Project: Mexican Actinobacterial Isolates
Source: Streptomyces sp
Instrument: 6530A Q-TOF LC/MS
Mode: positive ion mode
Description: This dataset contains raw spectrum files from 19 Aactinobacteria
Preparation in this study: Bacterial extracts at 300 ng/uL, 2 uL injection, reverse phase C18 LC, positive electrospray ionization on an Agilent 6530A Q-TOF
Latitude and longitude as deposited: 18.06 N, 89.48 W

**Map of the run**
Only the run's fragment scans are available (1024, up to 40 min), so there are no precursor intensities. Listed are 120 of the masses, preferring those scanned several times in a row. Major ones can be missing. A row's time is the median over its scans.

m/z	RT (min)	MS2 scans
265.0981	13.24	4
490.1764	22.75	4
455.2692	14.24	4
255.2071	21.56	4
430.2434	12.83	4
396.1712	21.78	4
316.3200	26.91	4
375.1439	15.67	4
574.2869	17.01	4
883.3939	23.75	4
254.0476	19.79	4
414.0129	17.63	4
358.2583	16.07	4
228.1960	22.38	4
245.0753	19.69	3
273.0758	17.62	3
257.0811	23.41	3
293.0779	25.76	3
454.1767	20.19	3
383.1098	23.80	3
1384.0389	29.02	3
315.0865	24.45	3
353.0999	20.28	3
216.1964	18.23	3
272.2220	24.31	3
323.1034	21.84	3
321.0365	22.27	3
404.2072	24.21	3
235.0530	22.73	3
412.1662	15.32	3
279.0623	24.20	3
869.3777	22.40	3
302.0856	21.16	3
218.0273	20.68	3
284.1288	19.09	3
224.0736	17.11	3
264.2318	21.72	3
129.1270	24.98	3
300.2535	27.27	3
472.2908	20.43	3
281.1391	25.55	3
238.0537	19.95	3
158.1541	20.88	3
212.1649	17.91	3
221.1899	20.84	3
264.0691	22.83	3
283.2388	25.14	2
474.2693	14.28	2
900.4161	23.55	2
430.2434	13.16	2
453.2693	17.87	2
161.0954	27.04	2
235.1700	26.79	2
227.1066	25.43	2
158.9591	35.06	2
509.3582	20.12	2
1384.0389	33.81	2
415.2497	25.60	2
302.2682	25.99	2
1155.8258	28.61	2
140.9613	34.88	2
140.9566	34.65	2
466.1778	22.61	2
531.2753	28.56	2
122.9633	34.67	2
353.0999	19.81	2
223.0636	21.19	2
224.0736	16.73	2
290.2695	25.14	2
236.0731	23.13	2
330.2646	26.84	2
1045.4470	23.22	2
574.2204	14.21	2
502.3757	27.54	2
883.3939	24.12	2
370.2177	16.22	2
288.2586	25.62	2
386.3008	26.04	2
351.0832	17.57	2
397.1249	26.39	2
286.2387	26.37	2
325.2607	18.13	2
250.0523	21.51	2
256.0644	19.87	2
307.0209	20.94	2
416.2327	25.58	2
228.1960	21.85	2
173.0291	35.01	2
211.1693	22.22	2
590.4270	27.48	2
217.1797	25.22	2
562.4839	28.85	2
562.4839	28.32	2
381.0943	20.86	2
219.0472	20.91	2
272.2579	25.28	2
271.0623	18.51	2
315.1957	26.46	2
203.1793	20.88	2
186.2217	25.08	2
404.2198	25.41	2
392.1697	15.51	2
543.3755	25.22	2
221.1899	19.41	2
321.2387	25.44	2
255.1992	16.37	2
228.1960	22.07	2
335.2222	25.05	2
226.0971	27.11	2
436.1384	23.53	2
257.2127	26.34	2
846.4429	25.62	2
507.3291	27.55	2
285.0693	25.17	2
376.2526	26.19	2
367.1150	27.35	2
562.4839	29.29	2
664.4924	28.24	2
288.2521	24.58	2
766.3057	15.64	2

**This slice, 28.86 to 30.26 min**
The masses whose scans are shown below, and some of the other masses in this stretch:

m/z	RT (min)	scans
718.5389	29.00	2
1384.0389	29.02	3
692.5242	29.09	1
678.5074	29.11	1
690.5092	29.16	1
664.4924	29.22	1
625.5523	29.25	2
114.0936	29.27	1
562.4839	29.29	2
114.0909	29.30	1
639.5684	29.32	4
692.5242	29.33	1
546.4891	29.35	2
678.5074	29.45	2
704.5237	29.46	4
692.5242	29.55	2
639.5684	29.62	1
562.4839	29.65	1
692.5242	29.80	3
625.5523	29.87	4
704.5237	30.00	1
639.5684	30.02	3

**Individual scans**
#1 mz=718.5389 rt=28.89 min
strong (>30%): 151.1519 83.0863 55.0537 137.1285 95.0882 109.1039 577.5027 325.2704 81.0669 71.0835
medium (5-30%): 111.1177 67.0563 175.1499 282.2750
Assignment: The ion is C39H77NO8P+. Much of the strong signal is not assigned to this ion.

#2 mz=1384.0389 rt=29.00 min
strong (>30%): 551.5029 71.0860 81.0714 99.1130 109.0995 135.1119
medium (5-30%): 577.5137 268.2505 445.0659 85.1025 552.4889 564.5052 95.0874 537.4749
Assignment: The ion is C74H149N2O16P2+. This ion alone may not settle the call.

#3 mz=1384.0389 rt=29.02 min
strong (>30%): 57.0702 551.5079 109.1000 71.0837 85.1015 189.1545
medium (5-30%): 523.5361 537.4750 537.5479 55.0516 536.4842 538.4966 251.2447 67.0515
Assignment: [2M+H]+ of PE 32:0, C37H74NO8P. This ion alone may not settle the call.
Peak formulas, by exact mass:
  m/z 109.1000 C8H13+
  m/z 85.1015 C6H13+
  m/z 71.0837 C5H11+
  m/z 57.0702 C4H9+

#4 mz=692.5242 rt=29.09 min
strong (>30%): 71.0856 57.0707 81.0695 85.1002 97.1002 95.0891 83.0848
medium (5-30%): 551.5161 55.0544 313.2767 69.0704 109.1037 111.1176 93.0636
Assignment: The ion is C37H75NO8P+.
Peak formulas, by exact mass:
  m/z 111.1176 C8H15+
  m/z 97.1002 C7H13+
  m/z 85.1002 C6H13+
  m/z 83.0848 C6H11+
  m/z 81.0695 C6H9+
  m/z 71.0856 C5H11+
  m/z 69.0704 C5H9+
  m/z 57.0707 C4H9+
  m/z 55.0544 C4H7+

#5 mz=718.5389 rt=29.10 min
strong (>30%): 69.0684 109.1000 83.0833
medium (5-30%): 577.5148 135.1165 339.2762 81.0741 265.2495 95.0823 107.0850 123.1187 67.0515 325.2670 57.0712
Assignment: Ion C39H77NO8P+, likely [M+H]+ of C39H76NO8P; structure open. Likely class: Glycerophospholipids.
Peak formulas, by exact mass:
  m/z 577.5148 C37H69O4+
  m/z 265.2495 C18H33O+
  m/z 135.1165 C10H15+
  m/z 109.1000 C8H13+
  m/z 107.0850 C8H11+
  m/z 69.0684 C5H9+
  m/z 57.0712 C4H9+

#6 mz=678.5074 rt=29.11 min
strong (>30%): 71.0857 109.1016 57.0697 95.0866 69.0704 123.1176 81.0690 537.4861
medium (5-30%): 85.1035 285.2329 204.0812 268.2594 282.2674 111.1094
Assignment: Fragments are those of a phosphatidylethanolamine. Mass fits PE 31:0, C36H72NO8P, as [M+H]+.
Peak formulas, by exact mass:
  m/z 537.4861 C34H65O4+
  m/z 204.0812 C15H10N+
  m/z 123.1176 C9H15+
  m/z 109.1016 C8H13+
  m/z 95.0866 C7H11+
  m/z 81.0690 C6H9+
  m/z 71.0857 C5H11+
  m/z 69.0704 C5H9+
  m/z 57.0697 C4H9+

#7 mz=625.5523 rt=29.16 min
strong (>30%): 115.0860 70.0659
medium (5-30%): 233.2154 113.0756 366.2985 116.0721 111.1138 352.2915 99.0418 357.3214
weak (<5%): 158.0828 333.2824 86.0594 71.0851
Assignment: Ion C37H73N2O5+, likely [M+H]+ of C37H72N2O5; structure open.
Structure candidates for C37H72N2O5 [M+H]+, most likely first:
  Ornithine-containing lipid, CC(C)CCCCCCCCCCCC(=O)OC(CCCCCCCCCCCC(C)C)CC(=O)NC(CCCN)C(=O)O 0.13
  5-amino-2-(9-decanoyloxydocosanoylamino)pentanoic acid, CCCCCCCCCCCCCC(CCCCCCCC(=O)NC(CCCN)C(=O)O)OC(=O)CCCCCCCCC 0.03
  CCCCCCCCCCCCCCCC(=O)OC(CCCCCCCC)CCCCCCC(=O)NC(CCCN)C(=O)O 0.03
  none of these 0.81
Peak formulas, by exact mass:
  m/z 366.2985 C22H40NO3+
  m/z 116.0721 C5H10NO2+
  m/z 115.0860 C5H11N2O+
  m/z 70.0659 C4H8N+

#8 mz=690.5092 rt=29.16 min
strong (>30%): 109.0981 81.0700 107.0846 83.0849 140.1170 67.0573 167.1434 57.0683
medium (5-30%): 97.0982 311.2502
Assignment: Ion C37H73NO8P+, likely [M+NH4]+ of C37H69O8P; structure open.
Peak formulas, by exact mass:
  m/z 167.1434 C11H19O+
  m/z 107.0846 C8H11+
  m/z 83.0849 C6H11+
  m/z 81.0700 C6H9+
  m/z 57.0683 C4H9+

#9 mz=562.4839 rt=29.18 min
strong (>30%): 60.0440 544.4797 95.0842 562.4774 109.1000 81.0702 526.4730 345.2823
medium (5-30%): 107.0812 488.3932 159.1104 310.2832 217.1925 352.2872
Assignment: Tentative composition C35H64NO4+. A better scan would help confirm this.
Peak formulas, by exact mass:
  m/z 562.4774 C35H64NO4+ precursor
  m/z 352.2872 C21H38NO3+
  m/z 345.2823 C23H37O2+
  m/z 217.1925 C16H25+
  m/z 109.1000 C8H13+
  m/z 95.0842 C7H11+
  m/z 81.0702 C6H9+
  m/z 60.0440 C2H6NO+

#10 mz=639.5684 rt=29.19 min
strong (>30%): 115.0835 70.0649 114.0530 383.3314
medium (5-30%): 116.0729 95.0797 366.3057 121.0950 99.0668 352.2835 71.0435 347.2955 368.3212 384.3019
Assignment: Tentative composition C38H75N2O5+.

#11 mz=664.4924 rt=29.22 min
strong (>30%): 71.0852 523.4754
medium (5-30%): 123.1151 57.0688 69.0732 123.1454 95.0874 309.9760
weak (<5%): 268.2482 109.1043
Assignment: phosphatidylethanolamine; PE 30:0; C35H70NO8P; [M+H]+.
Peak formulas, by exact mass:
  m/z 523.4754 C33H63O4+
  m/z 123.1151 C9H15+
  m/z 71.0852 C5H11+
  m/z 57.0688 C4H9+

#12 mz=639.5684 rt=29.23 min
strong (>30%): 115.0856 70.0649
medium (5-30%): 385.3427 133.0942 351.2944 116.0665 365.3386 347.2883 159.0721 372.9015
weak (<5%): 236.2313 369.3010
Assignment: Tentatively 5-amino-2-(7-henicosanoyloxydodecanoylamino)pentanoic acid, CCCCCCCCCCCCCCCCCCCCC(=O)OC(CCCCC)CCCCCC(=O)NC(CCCN)C(=O)O or a related isomer (C38H74N2O5, [M+H]+).
Peak formulas, by exact mass:
  m/z 385.3427 C22H45N2O3+
  m/z 365.3386 C24H45O2+
  m/z 347.2883 C18H39N2O4+
  m/z 115.0856 C5H11N2O+
  m/z 70.0649 C4H8N+

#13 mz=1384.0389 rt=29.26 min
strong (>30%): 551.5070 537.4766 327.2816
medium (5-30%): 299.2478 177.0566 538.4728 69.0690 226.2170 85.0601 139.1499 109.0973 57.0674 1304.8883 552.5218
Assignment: The ion is C74H149N2O16P2+. This ion alone may not settle the call. Much of the strong signal is not assigned to this ion.

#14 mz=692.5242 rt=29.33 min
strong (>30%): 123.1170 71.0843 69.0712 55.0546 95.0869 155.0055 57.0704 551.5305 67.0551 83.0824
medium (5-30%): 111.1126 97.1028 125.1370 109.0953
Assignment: Tentative composition C37H75NO8P+. Likely class: Glycerophospholipids.
Peak formulas, by exact mass:
  m/z 123.1170 C9H15+
  m/z 97.1028 C7H13+
  m/z 95.0869 C7H11+
  m/z 71.0843 C5H11+
  m/z 69.0712 C5H9+
  m/z 67.0551 C5H7+
  m/z 57.0704 C4H9+
  m/z 55.0546 C4H7+

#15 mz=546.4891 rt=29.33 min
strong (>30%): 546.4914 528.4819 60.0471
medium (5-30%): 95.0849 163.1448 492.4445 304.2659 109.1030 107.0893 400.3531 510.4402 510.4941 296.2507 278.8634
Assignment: A weak lead: Cer 35:4;O2, C35H63NO3, [M+H]+.
Peak formulas, by exact mass:
  m/z 546.4914 C35H64NO3+ precursor
  m/z 528.4819 C35H62NO2+ (H2O lost)
  m/z 492.4445 C31H58NO3+ (C4H6 lost)
  m/z 400.3531 C27H46NO+
  m/z 304.2659 C20H34NO+
  m/z 95.0849 C7H11+

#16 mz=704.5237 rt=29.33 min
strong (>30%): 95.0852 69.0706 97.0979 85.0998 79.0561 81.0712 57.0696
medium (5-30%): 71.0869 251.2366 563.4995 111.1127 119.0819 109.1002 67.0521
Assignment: Ion C38H75NO8P+, likely [M+H]+ of C38H74NO8P; structure open. Likely class: Glycerophospholipids.
Peak formulas, by exact mass:
  m/z 563.4995 C36H67O4+
  m/z 251.2366 C17H31O+
  m/z 109.1002 C8H13+
  m/z 95.0852 C7H11+
  m/z 85.0998 C6H13+
  m/z 81.0712 C6H9+
  m/z 71.0869 C5H11+
  m/z 69.0706 C5H9+
  m/z 57.0696 C4H9+

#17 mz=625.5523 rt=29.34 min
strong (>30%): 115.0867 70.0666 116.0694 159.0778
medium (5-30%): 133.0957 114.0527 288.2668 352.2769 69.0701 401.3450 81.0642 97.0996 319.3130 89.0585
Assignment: Tentative composition C37H73N2O5+. Likely class: Carboxylic acids and derivatives.
Structure candidates for C37H72N2O5 [M+H]+, most likely first:
  5-amino-2-(9-undecanoyloxyhenicosanoylamino)pentanoic acid, CCCCCCCCCCCCC(CCCCCCCC(=O)NC(CCCN)C(=O)O)OC(=O)CCCCCCCCCC 0.17
  5-amino-2-(9-decanoyloxydocosanoylamino)pentanoic acid, CCCCCCCCCCCCCC(CCCCCCCC(=O)NC(CCCN)C(=O)O)OC(=O)CCCCCCCCC 0.10
  5-amino-2-(9-dodecanoyloxyicosanoylamino)pentanoic acid, CCCCCCCCCCCC(=O)OC(CCCCCCCCCCC)CCCCCCCC(=O)NC(CCCN)C(=O)O 0.07
  CCCCCCCCCCCCCC(=O)OC(CCCCCCCCC)CCCCCCCC(=O)NC(CCCN)C(=O)O 0.04
  5-amino-2-(9-tridecanoyloxynonadecanoylamino)pentanoic acid, CCCCCCCCCCCCC(=O)OC(CCCCCCCCCC)CCCCCCCC(=O)NC(CCCN)C(=O)O 0.04
  none of these 0.58
Peak formulas, by exact mass:
  m/z 319.3130 C21H39N2+
  m/z 288.2668 C20H34N+
  m/z 159.0778 C6H11N2O3+
  m/z 133.0957 C5H13N2O2+
  m/z 116.0694 C5H10NO2+
  m/z 115.0867 C5H11N2O+
  m/z 97.0996 C7H13+
  m/z 70.0666 C4H8N+
  m/z 69.0701 C5H9+

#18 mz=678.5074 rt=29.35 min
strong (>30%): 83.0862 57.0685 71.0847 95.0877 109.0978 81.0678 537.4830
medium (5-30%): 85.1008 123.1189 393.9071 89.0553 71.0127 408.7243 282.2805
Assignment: Lipid: PE 31:0 (C36H72NO8P, [M+H]+).
Peak formulas, by exact mass:
  m/z 537.4830 C34H65O4+
  m/z 282.2805 C18H36NO+
  m/z 85.1008 C6H13+
  m/z 83.0862 C6H11+
  m/z 71.0847 C5H11+
  m/z 71.0127 C3H3O2+
  m/z 57.0685 C4H9+

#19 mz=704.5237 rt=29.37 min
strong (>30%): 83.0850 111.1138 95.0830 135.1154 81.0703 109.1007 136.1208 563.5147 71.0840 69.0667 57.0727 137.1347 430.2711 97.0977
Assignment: Likely the lipid PE 33:1 (C38H74NO8P, [M+H]+).
Peak formulas, by exact mass:
  m/z 563.5147 C33H72O4P+
  m/z 430.2711 C22H41NO5P+
  m/z 135.1154 C10H15+
  m/z 109.1007 C8H13+
  m/z 83.0850 C6H11+
  m/z 81.0703 C6H9+
  m/z 71.0840 C5H11+

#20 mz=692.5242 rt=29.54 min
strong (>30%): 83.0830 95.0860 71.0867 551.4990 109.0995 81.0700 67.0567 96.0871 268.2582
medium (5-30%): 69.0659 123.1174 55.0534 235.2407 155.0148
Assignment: Fragments are those of a phosphatidylethanolamine. Mass fits PE 32:0, C37H74NO8P, as [M+H]+.
Peak formulas, by exact mass:
  m/z 551.4990 C35H67O4+
  m/z 235.2407 C17H31+
  m/z 123.1174 C9H15+
  m/z 109.0995 C8H13+
  m/z 95.0860 C7H11+
  m/z 81.0700 C6H9+
  m/z 71.0867 C5H11+
  m/z 55.0534 C4H7+

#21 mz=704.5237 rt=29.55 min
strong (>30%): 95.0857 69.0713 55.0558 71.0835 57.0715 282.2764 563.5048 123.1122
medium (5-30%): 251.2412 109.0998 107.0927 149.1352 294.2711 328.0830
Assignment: Fragments are those of a phosphatidylethanolamine. Mass fits PE 33:1, C38H74NO8P, as [M+H]+.
Peak formulas, by exact mass:
  m/z 563.5048 C36H67O4+
  m/z 282.2764 C18H36NO+
  m/z 109.0998 C8H13+
  m/z 95.0857 C7H11+
  m/z 69.0713 C5H9+
  m/z 57.0715 C4H9+
  m/z 55.0558 C4H7+

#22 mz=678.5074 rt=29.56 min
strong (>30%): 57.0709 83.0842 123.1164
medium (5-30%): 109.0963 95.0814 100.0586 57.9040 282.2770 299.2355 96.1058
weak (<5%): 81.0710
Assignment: The ion is C36H73NO8P+.
Peak formulas, by exact mass:
  m/z 299.2355 C21H31O+
  m/z 282.2770 C18H36NO+
  m/z 123.1164 C9H15+
  m/z 83.0842 C6H11+
  m/z 81.0710 C6H9+
  m/z 57.0709 C4H9+

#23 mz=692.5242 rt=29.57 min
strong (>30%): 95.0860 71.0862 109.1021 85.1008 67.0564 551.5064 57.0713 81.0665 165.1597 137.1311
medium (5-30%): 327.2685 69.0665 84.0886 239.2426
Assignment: Level 3: PE 32:0 | C37H74NO8P | [M+H]+.
Peak formulas, by exact mass:
  m/z 551.5064 C35H67O4+
  m/z 327.2685 C23H35O+
  m/z 137.1311 C10H17+
  m/z 109.1021 C8H13+
  m/z 95.0860 C7H11+
  m/z 85.1008 C6H13+
  m/z 71.0862 C5H11+
  m/z 57.0713 C4H9+

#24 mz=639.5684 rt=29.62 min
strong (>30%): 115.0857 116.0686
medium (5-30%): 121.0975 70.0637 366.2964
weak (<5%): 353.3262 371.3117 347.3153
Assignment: Ion C38H75N2O5+, likely [M+H]+ of C38H74N2O5; structure open.
Structure candidates for C38H74N2O5 [M+H]+, most likely first:
  CCCCCCCCCCCCCCCCC(=O)OC(CCCCCCCCCCCCC)CC(=O)NC(CCCN)C(=O)O (in silico) 0.08
  CCCCCCCCCCCCCCCCC(=O)OC(CCCCCCCC)CCCCCCC(=O)NC(CCCN)C(=O)O 0.03
  CC(C)CCCCCCCCCCCCCC(=O)OC(CCCCCCCCCCC(C)C)CC(=O)NC(CCCN)C(=O)O (in silico) 0.03
  none of these 0.86
Peak formulas, by exact mass:
  m/z 371.3117 C22H43O4+
  m/z 366.2964 C22H40NO3+
  m/z 347.3153 C20H43O4+
  m/z 121.0975 C4H13N2O2+
  m/z 116.0686 C5H10NO2+
  m/z 115.0857 C5H11N2O+
  m/z 70.0637 C4H8N+

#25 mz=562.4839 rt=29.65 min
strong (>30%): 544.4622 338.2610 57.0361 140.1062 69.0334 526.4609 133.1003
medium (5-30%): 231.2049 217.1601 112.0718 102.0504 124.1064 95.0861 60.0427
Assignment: Losses from the precursor: 2 H2O to 526.4609. Low-mass fragments fit 95.0861 C7H11+, 60.0427 C2H6NO+. No confident formula. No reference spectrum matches.

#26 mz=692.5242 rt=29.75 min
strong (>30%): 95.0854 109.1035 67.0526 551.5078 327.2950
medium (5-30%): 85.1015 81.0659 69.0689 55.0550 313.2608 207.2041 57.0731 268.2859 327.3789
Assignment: [M+H]+ of PE 32:0, C37H74NO8P (rule-based lipid annotation).
Peak formulas, by exact mass:
  m/z 551.5078 C35H67O4+
  m/z 95.0854 C7H11+
  m/z 85.1015 C6H13+
  m/z 69.0689 C5H9+
  m/z 67.0526 C5H7+
  m/z 55.0550 C4H7+

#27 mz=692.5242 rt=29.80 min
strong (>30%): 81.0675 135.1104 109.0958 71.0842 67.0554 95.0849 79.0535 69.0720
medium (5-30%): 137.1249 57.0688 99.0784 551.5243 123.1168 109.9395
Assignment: The ion is C37H75NO8P+. Much of the strong signal is not assigned to this ion.

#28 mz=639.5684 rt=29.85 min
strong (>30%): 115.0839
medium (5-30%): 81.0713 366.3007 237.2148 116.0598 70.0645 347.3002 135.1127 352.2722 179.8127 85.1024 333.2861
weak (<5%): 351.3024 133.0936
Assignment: Tentative composition C38H75N2O5+.

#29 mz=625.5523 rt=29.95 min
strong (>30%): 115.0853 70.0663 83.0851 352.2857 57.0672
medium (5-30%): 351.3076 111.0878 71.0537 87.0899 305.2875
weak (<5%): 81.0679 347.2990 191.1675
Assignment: Ion C37H73N2O5+, likely [M+H]+ of C37H72N2O5; structure open.
Structure candidates for C37H72N2O5 [M+H]+, most likely first:
  5-amino-2-(7-icosanoyloxydodecanoylamino)pentanoic acid, CCCCCCCCCCCCCCCCCCCC(=O)OC(CCCCC)CCCCCC(=O)NC(CCCN)C(=O)O 0.28
  5-amino-2-(7-nonadecanoyloxytridecanoylamino)pentanoic acid, CCCCCCCCCCCCCCCCCCC(=O)OC(CCCCCC)CCCCCC(=O)NC(CCCN)C(=O)O 0.09
  5-amino-2-(9-undecanoyloxyhenicosanoylamino)pentanoic acid, CCCCCCCCCCCCC(CCCCCCCC(=O)NC(CCCN)C(=O)O)OC(=O)CCCCCCCCCC 0.06
  5-amino-2-(9-decanoyloxydocosanoylamino)pentanoic acid, CCCCCCCCCCCCCC(CCCCCCCC(=O)NC(CCCN)C(=O)O)OC(=O)CCCCCCCCC 0.06
  5-amino-2-(7-henicosanoyloxyundecanoylamino)pentanoic acid, CCCCCCCCCCCCCCCCCCCCC(=O)OC(CCCC)CCCCCC(=O)NC(CCCN)C(=O)O 0.05
  none of these 0.46
Peak formulas, by exact mass:
  m/z 352.2857 C21H38NO3+
  m/z 115.0853 C5H11N2O+
  m/z 87.0899 C4H11N2+
  m/z 83.0851 C6H11+
  m/z 81.0679 C6H9+
  m/z 70.0663 C4H8N+

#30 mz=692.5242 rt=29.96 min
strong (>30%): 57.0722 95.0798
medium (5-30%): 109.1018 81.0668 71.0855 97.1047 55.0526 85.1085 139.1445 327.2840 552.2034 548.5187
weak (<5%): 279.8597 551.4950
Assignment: Tentative composition C37H75NO8P+. Much of the strong signal is not assigned to this ion.

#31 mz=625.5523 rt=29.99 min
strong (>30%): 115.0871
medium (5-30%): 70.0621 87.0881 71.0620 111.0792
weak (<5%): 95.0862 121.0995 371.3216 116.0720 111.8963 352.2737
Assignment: Tentatively NAOrn 15:0/17:0, CCCCCCCCCCCCCCC(=O)OC(CCCCCCCC)CCCCCCCC(=O)NC(CCCN)C(=O)O or a related isomer (C37H72N2O5, [M+H]+).
Peak formulas, by exact mass:
  m/z 121.0995 C9H13+
  m/z 115.0871 C5H11N2O+
  m/z 111.0792 C7H11O+
  m/z 95.0862 C7H11+
  m/z 71.0620 C3H7N2+

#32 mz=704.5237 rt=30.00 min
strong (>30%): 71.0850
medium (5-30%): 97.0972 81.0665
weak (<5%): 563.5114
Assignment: The ion is C38H75NO8P+.
Peak formulas, by exact mass:
  m/z 563.5114 C33H72O4P+
  m/z 71.0850 C5H11+

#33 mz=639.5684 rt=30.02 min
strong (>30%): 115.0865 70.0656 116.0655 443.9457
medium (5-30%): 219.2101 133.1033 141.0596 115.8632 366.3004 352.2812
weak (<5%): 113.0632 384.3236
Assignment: Ion C38H75N2O5+, likely [M+H]+ of C38H74N2O5; structure open.
Structure candidates for C38H74N2O5 [M+H]+, most likely first:
  CCCCCCCCCCCCCCCCC(=O)OC(CCCCCCCCCCCCC)CC(=O)NC(CCCN)C(=O)O (in silico) 0.08
  CCCCCCCCCCCCCCCCC(=O)OC(CCCCCCCC)CCCCCCC(=O)NC(CCCN)C(=O)O 0.03
  CC(C)CCCCCCCCCCCCCC(=O)OC(CCCCCCCCCCC(C)C)CC(=O)NC(CCCN)C(=O)O (in silico) 0.03
  none of these 0.86
Peak formulas, by exact mass:
  m/z 366.3004 C22H40NO3+
  m/z 352.2812 C21H38NO3+
  m/z 219.2101 C16H27+
  m/z 115.0865 C5H11N2O+
  m/z 70.0656 C4H8N+

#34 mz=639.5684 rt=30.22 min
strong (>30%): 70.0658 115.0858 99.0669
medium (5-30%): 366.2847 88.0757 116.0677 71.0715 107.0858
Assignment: Tentatively 5-amino-2-(7-henicosanoyloxydodecanoylamino)pentanoic acid, CCCCCCCCCCCCCCCCCCCCC(=O)OC(CCCCC)CCCCCC(=O)NC(CCCN)C(=O)O or a related isomer (C38H74N2O5, [M+H]+).
Peak formulas, by exact mass:
  m/z 115.0858 C5H11N2O+
  m/z 107.0858 C8H11+
  m/z 88.0757 C4H10NO+
  m/z 70.0658 C4H8N+

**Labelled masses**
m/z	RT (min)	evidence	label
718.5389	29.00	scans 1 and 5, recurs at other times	probably C39H76NO8P [M+H]+ (perhaps background, or a peak's tail)
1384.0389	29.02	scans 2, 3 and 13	likely PE 32:0, C37H74NO8P [2M+H]+
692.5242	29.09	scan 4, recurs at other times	C37H75NO8P+ (perhaps background, or a peak's tail)
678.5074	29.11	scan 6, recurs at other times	PE 31:0, C36H72NO8P [M+H]+ (perhaps background, or a peak's tail)
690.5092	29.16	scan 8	probably C37H69O8P [M+NH4]+
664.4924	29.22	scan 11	PE 30:0, C35H70NO8P [M+H]+
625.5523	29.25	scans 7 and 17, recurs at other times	probably C37H72N2O5 [M+H]+ (perhaps background, or a peak's tail)
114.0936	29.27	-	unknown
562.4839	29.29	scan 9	tentatively C35H64NO4+
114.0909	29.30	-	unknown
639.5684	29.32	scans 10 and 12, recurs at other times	tentatively 5-amino-2-(7-henicosanoyloxydodecanoylamino)pentanoic acid or an isomer, C38H74N2O5 [M+H]+ (perhaps background, or a peak's tail)
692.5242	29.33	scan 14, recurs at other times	tentatively C37H75NO8P+ (perhaps background, or a peak's tail)
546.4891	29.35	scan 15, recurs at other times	tentatively Cer 35:4;O2, C35H63NO3 [M+H]+ (perhaps background, or a peak's tail)
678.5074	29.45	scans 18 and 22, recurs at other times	PE 31:0, C36H72NO8P [M+H]+ (perhaps background, or a peak's tail)
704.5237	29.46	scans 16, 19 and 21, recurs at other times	likely PE 33:1, C38H74NO8P [M+H]+ (perhaps background, or a peak's tail)
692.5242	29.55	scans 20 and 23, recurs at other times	PE 32:0, C37H74NO8P [M+H]+ (perhaps background, or a peak's tail)
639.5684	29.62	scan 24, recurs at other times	probably C38H74N2O5 [M+H]+ (perhaps background, or a peak's tail)
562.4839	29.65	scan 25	unknown
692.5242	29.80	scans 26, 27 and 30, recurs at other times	PE 32:0, C37H74NO8P [M+H]+ (perhaps background, or a peak's tail)
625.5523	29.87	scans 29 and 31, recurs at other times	tentatively NAOrn 15:0/17:0 or an isomer, C37H72N2O5 [M+H]+ (perhaps background, or a peak's tail)
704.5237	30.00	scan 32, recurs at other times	C38H75NO8P+ (perhaps background, or a peak's tail)
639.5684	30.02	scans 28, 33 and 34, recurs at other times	tentatively 5-amino-2-(7-henicosanoyloxydodecanoylamino)pentanoic acid or an isomer, C38H74N2O5 [M+H]+ (perhaps background, or a peak's tail)